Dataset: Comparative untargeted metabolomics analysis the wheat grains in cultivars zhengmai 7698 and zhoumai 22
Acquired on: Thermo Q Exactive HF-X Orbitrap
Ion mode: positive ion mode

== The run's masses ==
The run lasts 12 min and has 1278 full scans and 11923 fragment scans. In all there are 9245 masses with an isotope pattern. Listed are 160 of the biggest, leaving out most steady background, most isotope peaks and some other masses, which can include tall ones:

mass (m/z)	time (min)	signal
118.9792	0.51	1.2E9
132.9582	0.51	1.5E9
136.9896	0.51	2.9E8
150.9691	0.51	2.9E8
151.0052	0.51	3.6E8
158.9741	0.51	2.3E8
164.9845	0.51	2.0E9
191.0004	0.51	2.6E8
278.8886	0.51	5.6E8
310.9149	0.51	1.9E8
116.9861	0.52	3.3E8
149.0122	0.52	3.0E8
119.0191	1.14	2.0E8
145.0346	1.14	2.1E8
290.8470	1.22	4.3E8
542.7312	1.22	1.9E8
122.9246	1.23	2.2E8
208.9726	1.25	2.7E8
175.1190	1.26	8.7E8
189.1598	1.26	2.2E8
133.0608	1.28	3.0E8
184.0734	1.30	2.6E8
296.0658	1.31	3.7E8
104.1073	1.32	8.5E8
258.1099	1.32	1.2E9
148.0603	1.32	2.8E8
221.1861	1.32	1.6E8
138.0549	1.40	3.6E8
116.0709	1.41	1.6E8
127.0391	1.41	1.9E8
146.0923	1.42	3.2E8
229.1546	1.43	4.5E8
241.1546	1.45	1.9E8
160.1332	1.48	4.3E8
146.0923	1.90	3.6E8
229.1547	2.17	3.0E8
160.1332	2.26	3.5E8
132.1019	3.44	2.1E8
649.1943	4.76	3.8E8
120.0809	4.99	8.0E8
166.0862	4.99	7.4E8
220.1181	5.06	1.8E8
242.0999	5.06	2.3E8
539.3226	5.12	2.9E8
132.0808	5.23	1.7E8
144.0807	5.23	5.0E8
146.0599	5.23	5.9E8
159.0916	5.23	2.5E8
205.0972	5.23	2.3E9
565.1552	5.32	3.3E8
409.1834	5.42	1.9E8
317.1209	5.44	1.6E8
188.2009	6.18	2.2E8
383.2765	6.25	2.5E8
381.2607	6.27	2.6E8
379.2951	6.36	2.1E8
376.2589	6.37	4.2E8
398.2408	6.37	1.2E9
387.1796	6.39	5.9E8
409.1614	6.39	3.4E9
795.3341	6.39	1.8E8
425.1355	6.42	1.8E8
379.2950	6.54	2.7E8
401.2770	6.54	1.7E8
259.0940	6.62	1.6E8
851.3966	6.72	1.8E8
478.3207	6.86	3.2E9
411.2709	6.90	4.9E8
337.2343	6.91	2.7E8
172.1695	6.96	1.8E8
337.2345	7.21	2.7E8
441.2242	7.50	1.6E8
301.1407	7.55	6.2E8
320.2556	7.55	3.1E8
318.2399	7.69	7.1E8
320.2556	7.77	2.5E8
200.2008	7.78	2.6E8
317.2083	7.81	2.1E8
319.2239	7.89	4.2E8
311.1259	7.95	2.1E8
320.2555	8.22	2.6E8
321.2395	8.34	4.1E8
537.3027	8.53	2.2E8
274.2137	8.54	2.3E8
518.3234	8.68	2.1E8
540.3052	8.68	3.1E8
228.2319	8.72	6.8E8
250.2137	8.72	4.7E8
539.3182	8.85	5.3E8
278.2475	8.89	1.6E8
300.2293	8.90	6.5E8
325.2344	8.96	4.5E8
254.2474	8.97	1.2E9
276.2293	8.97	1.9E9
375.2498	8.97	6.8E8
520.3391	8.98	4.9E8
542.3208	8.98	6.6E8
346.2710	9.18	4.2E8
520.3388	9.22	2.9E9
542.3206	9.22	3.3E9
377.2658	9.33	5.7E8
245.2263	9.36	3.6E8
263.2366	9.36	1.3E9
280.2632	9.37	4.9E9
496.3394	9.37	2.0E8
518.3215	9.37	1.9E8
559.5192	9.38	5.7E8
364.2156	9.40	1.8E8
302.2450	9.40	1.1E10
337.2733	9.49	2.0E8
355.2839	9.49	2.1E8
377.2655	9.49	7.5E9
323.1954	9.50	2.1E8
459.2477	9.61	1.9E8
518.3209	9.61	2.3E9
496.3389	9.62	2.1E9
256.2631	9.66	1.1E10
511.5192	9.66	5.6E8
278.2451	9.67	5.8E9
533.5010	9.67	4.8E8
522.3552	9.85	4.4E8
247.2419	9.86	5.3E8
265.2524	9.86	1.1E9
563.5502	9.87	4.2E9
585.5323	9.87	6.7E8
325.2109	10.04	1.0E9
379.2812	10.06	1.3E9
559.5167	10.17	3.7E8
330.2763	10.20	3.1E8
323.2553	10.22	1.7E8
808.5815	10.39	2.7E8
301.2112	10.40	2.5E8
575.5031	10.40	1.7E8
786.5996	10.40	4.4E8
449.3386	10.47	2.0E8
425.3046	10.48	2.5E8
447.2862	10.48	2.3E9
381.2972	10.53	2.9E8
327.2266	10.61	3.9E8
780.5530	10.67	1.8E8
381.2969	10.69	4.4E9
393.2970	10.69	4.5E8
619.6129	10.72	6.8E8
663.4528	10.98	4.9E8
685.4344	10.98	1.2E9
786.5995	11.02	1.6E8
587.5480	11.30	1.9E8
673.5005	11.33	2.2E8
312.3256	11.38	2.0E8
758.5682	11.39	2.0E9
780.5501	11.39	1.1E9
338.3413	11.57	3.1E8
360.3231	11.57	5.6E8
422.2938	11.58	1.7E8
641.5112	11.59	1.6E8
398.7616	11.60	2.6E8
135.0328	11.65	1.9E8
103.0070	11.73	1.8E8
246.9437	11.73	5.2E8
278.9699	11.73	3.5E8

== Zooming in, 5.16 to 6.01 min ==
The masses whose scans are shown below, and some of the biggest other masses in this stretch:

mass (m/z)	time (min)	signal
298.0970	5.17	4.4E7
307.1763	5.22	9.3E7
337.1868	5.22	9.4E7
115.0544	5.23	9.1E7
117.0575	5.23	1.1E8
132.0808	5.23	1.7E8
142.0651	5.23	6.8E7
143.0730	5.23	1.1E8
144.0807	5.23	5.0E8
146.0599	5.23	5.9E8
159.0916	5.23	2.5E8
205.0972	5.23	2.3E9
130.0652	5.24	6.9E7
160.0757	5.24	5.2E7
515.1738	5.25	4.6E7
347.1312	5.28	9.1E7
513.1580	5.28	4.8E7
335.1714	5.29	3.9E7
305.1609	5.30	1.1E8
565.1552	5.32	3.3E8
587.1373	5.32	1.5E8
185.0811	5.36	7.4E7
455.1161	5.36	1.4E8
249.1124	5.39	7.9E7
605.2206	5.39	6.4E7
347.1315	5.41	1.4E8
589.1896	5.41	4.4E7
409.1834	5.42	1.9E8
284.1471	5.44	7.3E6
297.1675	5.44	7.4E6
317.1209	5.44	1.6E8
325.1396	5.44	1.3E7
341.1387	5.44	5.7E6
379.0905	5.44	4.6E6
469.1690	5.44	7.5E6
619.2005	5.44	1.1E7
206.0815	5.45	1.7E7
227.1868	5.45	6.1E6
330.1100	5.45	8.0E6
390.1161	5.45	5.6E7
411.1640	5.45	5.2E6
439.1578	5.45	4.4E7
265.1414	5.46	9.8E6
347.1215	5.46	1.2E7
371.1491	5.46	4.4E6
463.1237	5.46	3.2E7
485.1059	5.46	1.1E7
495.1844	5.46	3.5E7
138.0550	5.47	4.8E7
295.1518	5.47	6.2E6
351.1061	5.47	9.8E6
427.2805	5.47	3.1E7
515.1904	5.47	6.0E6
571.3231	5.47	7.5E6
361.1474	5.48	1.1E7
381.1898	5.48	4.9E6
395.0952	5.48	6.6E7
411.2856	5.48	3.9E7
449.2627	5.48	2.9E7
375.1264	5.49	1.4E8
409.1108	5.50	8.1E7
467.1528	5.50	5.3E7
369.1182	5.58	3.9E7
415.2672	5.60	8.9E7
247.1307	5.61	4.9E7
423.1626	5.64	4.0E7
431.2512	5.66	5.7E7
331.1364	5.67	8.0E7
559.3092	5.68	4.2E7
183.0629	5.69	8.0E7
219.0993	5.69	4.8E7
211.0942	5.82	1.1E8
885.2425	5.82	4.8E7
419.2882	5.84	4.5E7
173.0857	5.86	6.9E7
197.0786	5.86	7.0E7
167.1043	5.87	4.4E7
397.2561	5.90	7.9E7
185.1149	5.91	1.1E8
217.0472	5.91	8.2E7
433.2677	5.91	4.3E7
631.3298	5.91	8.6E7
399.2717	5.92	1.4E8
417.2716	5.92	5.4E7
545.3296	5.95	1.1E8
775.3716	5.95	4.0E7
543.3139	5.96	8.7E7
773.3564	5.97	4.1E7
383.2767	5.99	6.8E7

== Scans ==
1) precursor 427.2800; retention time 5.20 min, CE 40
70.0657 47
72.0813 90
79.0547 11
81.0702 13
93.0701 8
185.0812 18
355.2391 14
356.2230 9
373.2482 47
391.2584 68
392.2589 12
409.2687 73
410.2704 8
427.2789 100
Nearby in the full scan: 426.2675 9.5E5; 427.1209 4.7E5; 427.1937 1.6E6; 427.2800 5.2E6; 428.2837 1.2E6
Best ion formula, uncertain: C22H39N2O6+.
Annotated peaks:
70.0657 = C4H8N+
72.0813 = C4H10N+
79.0547 = C6H7+
81.0702 = C6H9+
93.0701 = C7H9+
185.0812 = C9H13O4+
355.2391 = C22H31N2O2+
356.2230 = C22H30NO3+
373.2482 = C22H33N2O3+ (loss of 3 H2O)
391.2584 = C22H35N2O4+ (loss of 2 H2O)
427.2789 = C22H39N2O6+ precursor

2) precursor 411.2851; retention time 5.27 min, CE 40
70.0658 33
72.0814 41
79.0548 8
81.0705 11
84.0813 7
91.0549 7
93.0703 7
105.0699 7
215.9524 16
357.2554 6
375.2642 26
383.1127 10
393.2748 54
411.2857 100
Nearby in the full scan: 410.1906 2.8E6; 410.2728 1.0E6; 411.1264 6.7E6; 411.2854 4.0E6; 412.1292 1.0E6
Likely formula C22H38N2O5 ([M+H]+, ion C22H39N2O5+). A better scan would help confirm this. The spectrum may be mixed.
Annotated peaks:
70.0658 = C4H8N+
72.0814 = C4H10N+
79.0548 = C6H7+
81.0705 = C6H9+
84.0813 = C5H10N+
91.0549 = C7H7+
93.0703 = C7H9+
105.0699 = C8H9+
357.2554 = C22H33N2O2+ (loss of 3 H2O)
375.2642 = C22H35N2O3+ (loss of 2 H2O)
393.2748 = C22H37N2O4+ (loss of H2O)
411.2857 = C22H39N2O5+ precursor

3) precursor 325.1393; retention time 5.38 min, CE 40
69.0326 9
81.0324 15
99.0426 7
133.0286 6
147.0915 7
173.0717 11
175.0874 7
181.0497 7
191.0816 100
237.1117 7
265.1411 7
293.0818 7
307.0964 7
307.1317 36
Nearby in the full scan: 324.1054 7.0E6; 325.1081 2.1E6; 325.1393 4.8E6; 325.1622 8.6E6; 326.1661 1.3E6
Likely Quinoxalinedione + 2Methyl +, Cc1cc2[nH]c(=O)c(=O)n(CC(O)C(O)C(O)CO)c2cc1C (C15H20N2O6, [M+H]+). Class: Diazanaphthalenes. The spectrum may be mixed.
Candidates for C15H20N2O6 [M+H]+, with the chance of each:
Quinoxalinedione + 2Methyl +, Cc1cc2[nH]c(=O)c(=O)n(CC(O)C(O)C(O)CO)c2cc1C 0.72
none of these 0.28
Annotated peaks:
133.0286 = C8H5O2+
147.0915 = C9H11N2+
173.0717 = C10H9N2O+
175.0874 = C10H11N2O+
181.0497 = C9H9O4+
191.0816 = C10H11N2O2+ (*n1c(=O)c(=O)[nH]c2cc(C)c(C)cc21)
237.1117 = C13H17O4+ (loss of C2H4N2O2)

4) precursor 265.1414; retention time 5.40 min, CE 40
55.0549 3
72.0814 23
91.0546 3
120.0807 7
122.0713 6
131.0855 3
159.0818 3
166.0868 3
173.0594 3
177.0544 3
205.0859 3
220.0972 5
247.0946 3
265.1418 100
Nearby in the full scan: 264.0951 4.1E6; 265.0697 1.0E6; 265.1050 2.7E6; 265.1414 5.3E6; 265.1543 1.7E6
Small ions: 131.0855 C10H11+, 122.0713 C6H8N3+, 120.0807 C8H10N+, 72.0814 C4H10N+, 55.0549 C4H7+. Often a marker: 120.0807 (phenylalanine immonium); isomers are possible. The spectrum may be mixed.

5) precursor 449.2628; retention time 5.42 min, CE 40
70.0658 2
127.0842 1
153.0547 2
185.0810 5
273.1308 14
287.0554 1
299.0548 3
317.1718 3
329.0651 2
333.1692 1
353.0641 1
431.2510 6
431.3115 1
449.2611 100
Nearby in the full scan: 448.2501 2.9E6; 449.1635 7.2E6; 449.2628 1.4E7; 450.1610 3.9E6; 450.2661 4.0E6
Likely formula C22H38N2O6 ([M+Na]+, ion C22H38N2NaO6+). This ion alone may not settle the call.
Annotated peaks:
70.0658 = C4H8N+
127.0842 = C4H12N2NaO+
153.0547 = C8H9O3+
185.0810 = C9H13O4+
273.1308 = C11H22NaO6+
431.2510 = C22H36N2NaO5+ (loss of H2O)
449.2611 = C22H38N2NaO6+ precursor

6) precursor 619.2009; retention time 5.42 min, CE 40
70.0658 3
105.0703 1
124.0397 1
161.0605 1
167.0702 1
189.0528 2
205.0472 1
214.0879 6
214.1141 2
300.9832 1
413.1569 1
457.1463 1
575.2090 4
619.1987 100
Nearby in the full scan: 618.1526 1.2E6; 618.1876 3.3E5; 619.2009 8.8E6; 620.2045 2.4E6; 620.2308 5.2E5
Small ions: 124.0397 C6H6NO2+, 105.0703 C8H9+, 70.0658 C4H8N+. Often a marker: 70.0658 (proline immonium); isomers are possible.

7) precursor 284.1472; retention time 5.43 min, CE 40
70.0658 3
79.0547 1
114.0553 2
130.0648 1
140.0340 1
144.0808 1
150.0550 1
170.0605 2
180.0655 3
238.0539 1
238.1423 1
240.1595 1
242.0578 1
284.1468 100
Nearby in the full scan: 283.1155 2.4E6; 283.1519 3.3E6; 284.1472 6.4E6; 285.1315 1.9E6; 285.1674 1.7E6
Mass differences fit CH2O2 to 238.1423. Small ions: 144.0808 C10H10N+, 140.0340 C6H6NO3+, 130.0648 C9H8N+, 114.0553 C5H8NO2+, 79.0547 C6H7+, 70.0658 C4H8N+. Often a marker: 130.0648 (indole methylene), 70.0658 (proline immonium); isomers are possible. Formula candidates: C12H23NNaO5+ 0.12.

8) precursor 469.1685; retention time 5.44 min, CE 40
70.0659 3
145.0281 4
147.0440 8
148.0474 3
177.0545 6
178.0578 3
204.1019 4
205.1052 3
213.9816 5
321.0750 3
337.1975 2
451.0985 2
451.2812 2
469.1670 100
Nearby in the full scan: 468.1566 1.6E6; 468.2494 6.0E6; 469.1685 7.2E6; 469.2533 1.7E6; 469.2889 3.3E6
Small ions: 70.0659 C4H8N+. Often a marker: 70.0659 (proline immonium); isomers are possible.

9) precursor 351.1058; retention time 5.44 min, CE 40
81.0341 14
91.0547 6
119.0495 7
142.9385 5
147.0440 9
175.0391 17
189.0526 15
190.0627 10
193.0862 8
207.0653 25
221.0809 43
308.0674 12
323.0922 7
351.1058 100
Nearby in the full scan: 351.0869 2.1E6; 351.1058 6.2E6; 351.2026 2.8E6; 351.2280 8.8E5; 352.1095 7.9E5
Mass differences fit C6H10O5 to 189.0526. Formula candidates: C11H20N4O7P+ 0.78. The first would be C11H19N4O7P as [M+H]+. Assuming C11H20N4O7P+: peaks explained: 221.0809 C6H14N4O3P+, 207.0653 C5H12N4O3P+, 190.0627 C7H13NO3P+, 189.0526 C4H14O6P+, 119.0495 C8H7O+, 91.0547 C7H7+, 81.0341 C5H5O+. The spectrum may be mixed.

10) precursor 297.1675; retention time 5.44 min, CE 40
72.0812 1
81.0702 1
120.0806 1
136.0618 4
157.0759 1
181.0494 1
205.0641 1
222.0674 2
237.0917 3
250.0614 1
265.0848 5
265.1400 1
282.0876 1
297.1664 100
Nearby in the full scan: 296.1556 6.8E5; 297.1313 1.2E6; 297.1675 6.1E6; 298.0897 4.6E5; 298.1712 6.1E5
Small ions: 157.0759 C10H9N2+, 120.0806 C8H10N+, 81.0702 C6H9+, 72.0812 C4H10N+. Often a marker: 120.0806 (phenylalanine immonium); isomers are possible.

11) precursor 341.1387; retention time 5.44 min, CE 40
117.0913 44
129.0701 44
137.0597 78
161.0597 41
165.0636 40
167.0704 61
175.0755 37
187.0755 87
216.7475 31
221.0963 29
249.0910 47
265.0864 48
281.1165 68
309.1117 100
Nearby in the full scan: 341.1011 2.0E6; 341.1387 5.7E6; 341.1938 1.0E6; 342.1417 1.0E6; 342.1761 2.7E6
Small ions: 129.0701 C10H9+, 117.0913 C6H13O2+.

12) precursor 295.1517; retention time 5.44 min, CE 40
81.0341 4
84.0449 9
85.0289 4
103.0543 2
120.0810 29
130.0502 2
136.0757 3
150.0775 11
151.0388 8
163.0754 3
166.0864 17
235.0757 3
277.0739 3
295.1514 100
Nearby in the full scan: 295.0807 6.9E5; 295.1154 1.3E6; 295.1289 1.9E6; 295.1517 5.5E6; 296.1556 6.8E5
Small ions: 130.0502 C5H8NO3+, 120.0810 C8H10N+, 103.0543 C8H7+, 85.0289 C4H5O2+, 84.0449 C4H6NO+, 81.0341 C5H5O+. Often a marker: 120.0810 (phenylalanine immonium), 84.0449 (glutamate or glutamine fragment); isomers are possible.

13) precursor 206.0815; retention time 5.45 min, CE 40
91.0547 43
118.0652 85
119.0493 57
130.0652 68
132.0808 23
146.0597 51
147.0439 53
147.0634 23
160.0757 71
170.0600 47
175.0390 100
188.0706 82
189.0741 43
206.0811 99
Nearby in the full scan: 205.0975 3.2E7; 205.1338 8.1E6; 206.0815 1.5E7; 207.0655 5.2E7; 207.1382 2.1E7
Tentatively Indolelactic acid, O=C(O)C(O)Cc1c[nH]c2ccccc12 (C11H11NO3, [M+H]+).
Candidates for C11H11NO3 [M+H]+, with the chance of each:
Indolelactic acid, O=C(O)C(O)Cc1c[nH]c2ccccc12 0.58
none of these 0.42
Annotated peaks:
91.0547 = C7H7+
118.0652 = C8H8N+ (loss of C3H4O3)
119.0493 = C8H7O+ (loss of C3H5NO2)
130.0652 = C9H8N+ (loss of C2H4O3)
132.0808 = C9H10N+ (loss of C2H2O3)
146.0597 = C9H8NO+ (loss of C2H4O2)
147.0439 = C9H7O2+ (loss of C2H5NO)
160.0757 = C10H10NO+ (loss of CH2O2)
170.0600 = C11H8NO+ (loss of 2 H2O)
175.0390 = C10H7O3+ (loss of CH5N)
188.0706 = C11H10NO2+ (loss of H2O)
206.0811 = C11H12NO3+ precursor

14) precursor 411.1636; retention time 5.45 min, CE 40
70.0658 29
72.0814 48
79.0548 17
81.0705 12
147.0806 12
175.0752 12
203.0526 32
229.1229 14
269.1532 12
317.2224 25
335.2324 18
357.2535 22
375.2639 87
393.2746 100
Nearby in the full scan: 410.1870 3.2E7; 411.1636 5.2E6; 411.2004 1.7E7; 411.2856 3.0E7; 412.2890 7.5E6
Small ions: 81.0705 C6H9+, 79.0548 C6H7+, 72.0814 C4H10N+, 70.0658 C4H8N+. Often a marker: 70.0658 (proline immonium); isomers are possible. The spectrum may be mixed.

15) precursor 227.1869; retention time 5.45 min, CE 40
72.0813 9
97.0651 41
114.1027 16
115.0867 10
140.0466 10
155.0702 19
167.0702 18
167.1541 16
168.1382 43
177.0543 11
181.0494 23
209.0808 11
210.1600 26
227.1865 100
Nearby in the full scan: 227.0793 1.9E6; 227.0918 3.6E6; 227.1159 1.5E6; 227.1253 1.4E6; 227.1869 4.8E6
Likely formula C11H22N4O ([M+H]+, ion C11H23N4O+). The spectrum may be mixed.
Annotated peaks:
72.0813 = C4H10N+
97.0651 = C6H9O+
114.1027 = C5H12N3+
115.0867 = C5H11N2O+
167.1541 = C10H19N2+ (loss of CH4N2O)
168.1382 = C10H18NO+ (loss of CH5N3)
210.1600 = C11H20N3O+ (loss of NH3)
227.1865 = C11H23N4O+ precursor

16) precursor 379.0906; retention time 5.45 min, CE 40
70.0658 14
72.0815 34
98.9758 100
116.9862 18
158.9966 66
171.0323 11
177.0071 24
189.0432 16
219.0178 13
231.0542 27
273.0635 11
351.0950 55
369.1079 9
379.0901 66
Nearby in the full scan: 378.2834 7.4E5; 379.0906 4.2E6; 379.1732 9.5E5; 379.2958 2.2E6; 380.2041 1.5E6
Small ions: 72.0815 C4H10N+, 70.0658 C4H8N+. The spectrum may be mixed.

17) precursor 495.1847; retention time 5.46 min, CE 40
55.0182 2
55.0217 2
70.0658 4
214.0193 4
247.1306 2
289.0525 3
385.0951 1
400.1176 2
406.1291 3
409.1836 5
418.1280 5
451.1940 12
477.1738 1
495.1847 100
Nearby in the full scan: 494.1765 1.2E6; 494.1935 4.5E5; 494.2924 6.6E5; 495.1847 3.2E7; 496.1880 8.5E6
Mass differences fit H2O to 477.1738. Small ions: 70.0658 C4H8N+, 55.0182 C3H3O+. Often a marker: 70.0658 (proline immonium); isomers are possible. Formula candidates: C26H25F2N4O4+ 0.22.

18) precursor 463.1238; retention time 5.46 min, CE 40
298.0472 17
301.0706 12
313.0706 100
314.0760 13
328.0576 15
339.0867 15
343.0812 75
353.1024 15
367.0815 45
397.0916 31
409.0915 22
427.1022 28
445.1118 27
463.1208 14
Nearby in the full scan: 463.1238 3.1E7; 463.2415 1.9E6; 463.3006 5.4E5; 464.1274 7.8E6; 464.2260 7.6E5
[M+H]+, C22H22O11, COc1cc(-c2cc(=O)c3c(O)c(C4OC(CO)C(O)C(O)C4O)c(O)cc3o2)ccc1O, Isoscoparin [level 2].
Annotated peaks:
298.0472 = C16H10O6+•
301.0706 = C16H13O6+ (*c1c(O)cc2oc(-c3ccc(O)c(OC)c3)cc(=O)c2c1O)
313.0706 = C17H13O6+
328.0576 = C17H12O7+•
339.0867 = C19H15O6+
343.0812 = C18H15O7+
353.1024 = C20H17O6+
367.0815 = C20H15O7+
397.0916 = C21H17O8+
409.0915 = C22H17O8+ (loss of 3 H2O)
427.1022 = C22H19O9+ (loss of 2 H2O)
463.1208 = C22H23O11+ precursor

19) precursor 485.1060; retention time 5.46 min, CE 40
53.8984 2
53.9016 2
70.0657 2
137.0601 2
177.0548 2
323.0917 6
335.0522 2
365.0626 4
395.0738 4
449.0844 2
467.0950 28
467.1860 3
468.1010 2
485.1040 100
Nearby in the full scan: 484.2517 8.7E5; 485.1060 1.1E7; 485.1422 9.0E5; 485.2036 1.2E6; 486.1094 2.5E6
Comes out with scan 18, and together they fit one molecule, C22H22O11, as [M+H]+ there and [M+Na]+ here. So this ion is probably C22H22NaO11+.
Annotated peaks:
137.0601 = C8H9O2+
177.0548 = C10H9O3+
323.0917 = C19H15O5+
335.0522 = C17H12NaO6+
365.0626 = C18H14NaO7+
395.0738 = C19H16NaO8+ (loss of C3H6O3)
467.0950 = C22H20NaO10+ (loss of H2O)
485.1040 = C22H22NaO11+ precursor

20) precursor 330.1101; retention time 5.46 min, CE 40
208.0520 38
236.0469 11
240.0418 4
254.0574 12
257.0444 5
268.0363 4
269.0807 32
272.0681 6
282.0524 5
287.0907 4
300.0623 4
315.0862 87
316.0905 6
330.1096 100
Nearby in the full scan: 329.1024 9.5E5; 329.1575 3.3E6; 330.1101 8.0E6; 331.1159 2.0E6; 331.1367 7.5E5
Formula candidates: C14H21NO6P+ 0.75. Assuming C14H21NO6P+: assigned ions: 282.0524 C12H13NO5P+, 272.0681 C11H15NO5P+, 268.0363 C11H11NO5P+, 254.0574 C11H13NO4P+, 240.0418 C10H11NO4P+, 236.0469 C11H11NO3P+.

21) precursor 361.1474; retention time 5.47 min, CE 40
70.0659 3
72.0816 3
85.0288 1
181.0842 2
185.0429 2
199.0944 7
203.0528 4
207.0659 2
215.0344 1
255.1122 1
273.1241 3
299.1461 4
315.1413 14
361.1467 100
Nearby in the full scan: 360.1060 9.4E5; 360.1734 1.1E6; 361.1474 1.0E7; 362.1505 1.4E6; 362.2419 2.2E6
Mass differences fit C6H10O5 to 199.0944, C6H12O6 to 181.0842. Small ions: 85.0288 C4H5O2+, 72.0816 C4H10N+, 70.0659 C4H8N+. Often a marker: 70.0659 (proline immonium); isomers are possible.

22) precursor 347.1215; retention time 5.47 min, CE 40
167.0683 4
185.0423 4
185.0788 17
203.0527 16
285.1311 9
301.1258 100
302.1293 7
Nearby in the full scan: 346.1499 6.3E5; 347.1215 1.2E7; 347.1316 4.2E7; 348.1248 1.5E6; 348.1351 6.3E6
Comes out with scan 3, and together they fit one molecule, C15H20N2O6, as [M+H]+ there and [M+Na]+ here. Going by this scan only: Formula candidates: C13H25NaO7P+ 0.69. The first would be C13H25O7P as [M+Na]+. Assuming C13H25NaO7P+: fragment formulas: 185.0788 C7H14NaO4+, 167.0683 C7H12NaO3+. The spectrum may be mixed.

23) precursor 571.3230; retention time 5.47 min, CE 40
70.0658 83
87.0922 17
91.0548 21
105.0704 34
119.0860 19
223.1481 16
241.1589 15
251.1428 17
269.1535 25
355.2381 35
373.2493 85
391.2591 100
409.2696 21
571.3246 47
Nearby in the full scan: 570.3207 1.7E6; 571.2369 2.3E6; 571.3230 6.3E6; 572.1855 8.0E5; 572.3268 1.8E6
Mass differences fit C6H10O5 to 409.2696, C6H12O6 to 391.2591. Small ions: 119.0860 C9H11+, 105.0704 C8H9+, 91.0548 C7H7+, 87.0922 C4H11N2+, 70.0658 C4H8N+. Often a marker: 91.0548 (benzyl or tropylium), 70.0658 (proline immonium); isomers are possible.

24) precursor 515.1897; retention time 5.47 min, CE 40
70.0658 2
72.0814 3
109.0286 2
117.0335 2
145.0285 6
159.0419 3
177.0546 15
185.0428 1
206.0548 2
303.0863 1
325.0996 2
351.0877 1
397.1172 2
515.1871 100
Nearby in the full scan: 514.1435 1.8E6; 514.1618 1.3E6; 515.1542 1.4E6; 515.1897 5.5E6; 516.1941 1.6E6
Small ions: 109.0286 C6H5O2+, 72.0814 C4H10N+, 70.0658 C4H8N+.

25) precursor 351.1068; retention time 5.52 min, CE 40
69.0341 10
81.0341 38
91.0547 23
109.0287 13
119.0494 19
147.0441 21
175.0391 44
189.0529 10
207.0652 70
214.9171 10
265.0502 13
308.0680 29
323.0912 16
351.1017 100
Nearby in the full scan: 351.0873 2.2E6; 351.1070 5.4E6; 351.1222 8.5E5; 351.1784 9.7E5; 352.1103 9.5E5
Small ions: 109.0287 C6H5O2+, 91.0547 C7H7+, 81.0341 C5H5O+, 69.0341 C4H5O+. Often a marker: 91.0547 (benzyl or tropylium); isomers are possible. The spectrum may be mixed.

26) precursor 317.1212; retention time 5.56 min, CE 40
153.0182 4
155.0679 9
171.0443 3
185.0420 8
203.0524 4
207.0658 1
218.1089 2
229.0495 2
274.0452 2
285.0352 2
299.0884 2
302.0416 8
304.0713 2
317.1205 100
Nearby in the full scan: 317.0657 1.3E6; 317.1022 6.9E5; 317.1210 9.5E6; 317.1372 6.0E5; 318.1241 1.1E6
Mass differences fit C6H10O5 to 155.0679.

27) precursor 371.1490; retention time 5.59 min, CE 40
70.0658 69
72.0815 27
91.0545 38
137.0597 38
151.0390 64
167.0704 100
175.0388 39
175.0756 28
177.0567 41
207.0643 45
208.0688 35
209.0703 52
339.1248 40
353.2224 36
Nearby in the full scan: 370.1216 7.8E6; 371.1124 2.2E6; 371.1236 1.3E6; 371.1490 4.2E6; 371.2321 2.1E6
Mass differences fit CH4O to 339.1248. Small ions: 91.0545 C7H7+, 72.0815 C4H10N+, 70.0658 C4H8N+. Often a marker: 91.0545 (benzyl or tropylium), 70.0658 (proline immonium); isomers are possible. The spectrum may be mixed.

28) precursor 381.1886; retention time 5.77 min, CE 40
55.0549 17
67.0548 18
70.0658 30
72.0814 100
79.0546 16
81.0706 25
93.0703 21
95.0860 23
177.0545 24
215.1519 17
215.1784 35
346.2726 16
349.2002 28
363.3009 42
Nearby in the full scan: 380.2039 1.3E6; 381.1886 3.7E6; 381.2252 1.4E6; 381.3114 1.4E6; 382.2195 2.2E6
Small ions: 95.0860 C7H11+, 93.0703 C7H9+, 81.0706 C6H9+, 79.0546 C6H7+, 72.0814 C4H10N+, 70.0658 C4H8N+, 67.0548 C5H7+, 55.0549 C4H7+. Often a marker: 70.0658 (proline immonium); isomers are possible. The spectrum may be mixed.

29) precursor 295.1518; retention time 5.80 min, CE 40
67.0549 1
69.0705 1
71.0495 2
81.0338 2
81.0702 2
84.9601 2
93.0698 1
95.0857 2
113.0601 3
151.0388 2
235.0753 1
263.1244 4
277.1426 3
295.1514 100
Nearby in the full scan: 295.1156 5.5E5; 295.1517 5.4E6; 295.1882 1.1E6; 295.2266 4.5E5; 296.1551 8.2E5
Best ion formula, uncertain: C14H24NaO5+. This ion alone may not settle the call.
Annotated peaks:
67.0549 = C5H7+
69.0705 = C5H9+
71.0495 = C4H7O+
81.0338 = C5H5O+
81.0702 = C6H9+
93.0698 = C7H9+
95.0857 = C7H11+
113.0601 = C6H9O2+
151.0388 = C8H7O3+
277.1426 = C14H22NaO4+ (loss of H2O)
295.1514 = C14H24NaO5+ precursor

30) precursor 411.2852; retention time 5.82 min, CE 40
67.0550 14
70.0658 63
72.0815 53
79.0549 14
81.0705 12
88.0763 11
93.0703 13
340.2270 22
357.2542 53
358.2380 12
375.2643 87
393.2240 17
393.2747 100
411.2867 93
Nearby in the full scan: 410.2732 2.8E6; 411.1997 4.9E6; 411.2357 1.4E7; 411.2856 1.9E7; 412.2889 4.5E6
Likely formula C22H38N2O5 ([M+H]+, ion C22H39N2O5+). The spectrum may be mixed.
Annotated peaks:
67.0550 = C5H7+
70.0658 = C4H8N+
72.0815 = C4H10N+
79.0549 = C6H7+
81.0705 = C6H9+
88.0763 = C4H10NO+
93.0703 = C7H9+
340.2270 = C22H30NO2+
357.2542 = C22H33N2O2+ (loss of 3 H2O)
358.2380 = C22H32NO3+ (loss of 2 H2O + NH3)
375.2643 = C22H35N2O3+ (loss of 2 H2O)
393.2747 = C22H37N2O4+ (loss of H2O)
411.2867 = C22H39N2O5+ precursor

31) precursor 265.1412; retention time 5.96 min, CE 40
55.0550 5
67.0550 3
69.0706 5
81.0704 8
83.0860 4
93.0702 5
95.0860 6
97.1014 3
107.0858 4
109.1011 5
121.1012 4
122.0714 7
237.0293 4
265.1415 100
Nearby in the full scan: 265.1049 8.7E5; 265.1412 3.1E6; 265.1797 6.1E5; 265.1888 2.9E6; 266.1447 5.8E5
Likely formula C13H22O4 ([M+Na]+, ion C13H22NaO4+). The spectrum may be mixed.
Annotated peaks:
55.0550 = C4H7+
67.0550 = C5H7+
69.0706 = C5H9+
81.0704 = C6H9+
83.0860 = C6H11+
93.0702 = C7H9+
95.0860 = C7H11+
97.1014 = C7H13+
107.0858 = C8H11+
109.1011 = C8H13+
121.1012 = C9H13+
265.1415 = C13H22NaO4+ precursor

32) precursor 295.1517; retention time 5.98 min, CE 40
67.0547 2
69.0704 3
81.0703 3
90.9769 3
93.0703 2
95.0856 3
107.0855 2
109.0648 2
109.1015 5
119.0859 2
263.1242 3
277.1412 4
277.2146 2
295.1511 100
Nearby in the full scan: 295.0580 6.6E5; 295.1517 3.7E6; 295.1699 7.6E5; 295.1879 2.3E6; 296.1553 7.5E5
Likely formula C14H24O5 ([M+Na]+, ion C14H24NaO5+).
Annotated peaks:
67.0547 = C5H7+
69.0704 = C5H9+
81.0703 = C6H9+
93.0703 = C7H9+
95.0856 = C7H11+
107.0855 = C8H11+
109.0648 = C7H9O+
109.1015 = C8H13+
119.0859 = C9H11+
277.1412 = C14H22NaO4+ (loss of H2O)
295.1511 = C14H24NaO5+ precursor

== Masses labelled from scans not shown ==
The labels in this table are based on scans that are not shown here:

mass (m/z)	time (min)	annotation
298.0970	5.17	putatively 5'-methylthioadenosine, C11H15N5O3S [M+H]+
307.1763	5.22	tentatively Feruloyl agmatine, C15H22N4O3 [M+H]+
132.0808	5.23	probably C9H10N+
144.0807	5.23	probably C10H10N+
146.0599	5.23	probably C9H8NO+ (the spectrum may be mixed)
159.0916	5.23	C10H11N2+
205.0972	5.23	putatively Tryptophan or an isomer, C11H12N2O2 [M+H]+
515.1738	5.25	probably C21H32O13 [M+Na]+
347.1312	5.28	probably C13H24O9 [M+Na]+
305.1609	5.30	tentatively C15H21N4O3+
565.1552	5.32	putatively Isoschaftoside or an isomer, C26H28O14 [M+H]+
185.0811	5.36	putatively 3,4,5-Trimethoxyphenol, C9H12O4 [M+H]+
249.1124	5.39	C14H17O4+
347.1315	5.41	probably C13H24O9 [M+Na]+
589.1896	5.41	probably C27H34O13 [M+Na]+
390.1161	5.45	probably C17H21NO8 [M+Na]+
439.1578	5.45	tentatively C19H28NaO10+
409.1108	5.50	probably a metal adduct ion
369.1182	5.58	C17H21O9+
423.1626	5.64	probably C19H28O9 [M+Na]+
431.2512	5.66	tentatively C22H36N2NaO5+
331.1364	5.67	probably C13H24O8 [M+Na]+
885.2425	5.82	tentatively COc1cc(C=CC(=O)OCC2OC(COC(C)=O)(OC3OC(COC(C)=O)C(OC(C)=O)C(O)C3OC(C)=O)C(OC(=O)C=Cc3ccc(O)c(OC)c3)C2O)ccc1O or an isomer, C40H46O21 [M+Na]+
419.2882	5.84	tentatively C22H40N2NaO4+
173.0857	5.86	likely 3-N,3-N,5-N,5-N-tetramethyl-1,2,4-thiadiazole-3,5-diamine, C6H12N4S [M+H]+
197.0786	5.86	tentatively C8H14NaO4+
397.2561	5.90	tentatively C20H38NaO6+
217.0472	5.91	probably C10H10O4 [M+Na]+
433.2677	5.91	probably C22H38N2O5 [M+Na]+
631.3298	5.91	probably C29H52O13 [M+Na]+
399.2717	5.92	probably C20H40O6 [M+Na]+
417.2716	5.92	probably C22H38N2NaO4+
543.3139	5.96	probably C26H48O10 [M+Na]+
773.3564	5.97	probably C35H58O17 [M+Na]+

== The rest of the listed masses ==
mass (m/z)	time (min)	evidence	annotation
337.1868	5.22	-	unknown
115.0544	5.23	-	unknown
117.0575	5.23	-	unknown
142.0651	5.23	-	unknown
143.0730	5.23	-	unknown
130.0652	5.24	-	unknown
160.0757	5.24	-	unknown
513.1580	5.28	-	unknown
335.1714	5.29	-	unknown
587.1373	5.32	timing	probably [M+Na]+ of the molecule that gives 565.1552 (putatively Isoschaftoside or an isomer)
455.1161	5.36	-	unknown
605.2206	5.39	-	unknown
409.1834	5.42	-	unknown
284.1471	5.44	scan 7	unknown
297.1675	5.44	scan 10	unknown
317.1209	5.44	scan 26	unknown
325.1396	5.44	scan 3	likely Quinoxalinedione + 2Methyl +, C15H20N2O6 [M+H]+ (the spectrum may be mixed)
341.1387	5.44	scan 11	unknown
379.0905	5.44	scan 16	unknown
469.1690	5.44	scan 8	unknown
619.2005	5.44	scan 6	unknown
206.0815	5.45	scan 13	tentatively Indolelactic acid, C11H11NO3 [M+H]+
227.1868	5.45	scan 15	probably C11H22N4O [M+H]+ (the spectrum may be mixed)
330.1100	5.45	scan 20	unknown
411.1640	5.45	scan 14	unknown
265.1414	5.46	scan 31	probably C13H22O4 [M+Na]+ (the spectrum may be mixed)
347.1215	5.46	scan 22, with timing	probably [M+Na]+ of the molecule that gives 325.1396 (likely Quinoxalinedione + 2Methyl +)
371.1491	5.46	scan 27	unknown
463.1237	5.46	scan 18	putatively Isoscoparin, C22H22O11 [M+H]+
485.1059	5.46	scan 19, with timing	probably [M+Na]+ of the molecule that gives 463.1237 (putatively Isoscoparin)
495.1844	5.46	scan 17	unknown
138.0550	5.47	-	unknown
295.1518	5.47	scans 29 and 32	probably C14H24O5 [M+Na]+
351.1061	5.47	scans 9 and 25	unknown
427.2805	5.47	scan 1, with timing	probably [M+H]+ of the molecule that gives 449.2627 (C22H38N2O6)
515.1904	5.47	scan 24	unknown
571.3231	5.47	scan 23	unknown
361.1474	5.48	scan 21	unknown
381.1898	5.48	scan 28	unknown
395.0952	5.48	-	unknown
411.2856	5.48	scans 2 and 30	probably C22H38N2O5 [M+H]+ (the spectrum may be mixed)
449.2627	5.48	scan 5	probably C22H38N2O6 [M+Na]+
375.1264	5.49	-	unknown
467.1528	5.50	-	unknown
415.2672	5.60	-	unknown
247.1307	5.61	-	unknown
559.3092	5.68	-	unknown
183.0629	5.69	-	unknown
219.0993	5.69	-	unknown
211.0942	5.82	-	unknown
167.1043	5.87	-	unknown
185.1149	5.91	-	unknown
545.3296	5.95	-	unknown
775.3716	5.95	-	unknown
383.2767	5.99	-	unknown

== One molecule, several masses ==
- At 5.32 min, 2 masses probably come from one molecule, putatively Isoschaftoside or an isomer (C26H28O14): 565.1552 [M+H]+ and 587.1373 [M+Na]+.
- At 5.44 min, 2 masses probably come from one molecule, likely Quinoxalinedione + 2Methyl + (C15H20N2O6): 325.1396 [M+H]+ and 347.1215 [M+Na]+.
- At 5.46 min, 2 masses probably come from one molecule, putatively Isoscoparin (C22H22O11): 463.1237 [M+H]+ and 485.1059 [M+Na]+.
- At 5.48 min, 2 masses probably come from one molecule, C22H38N2O6: 449.2627 [M+Na]+ and 427.2805 [M+H]+.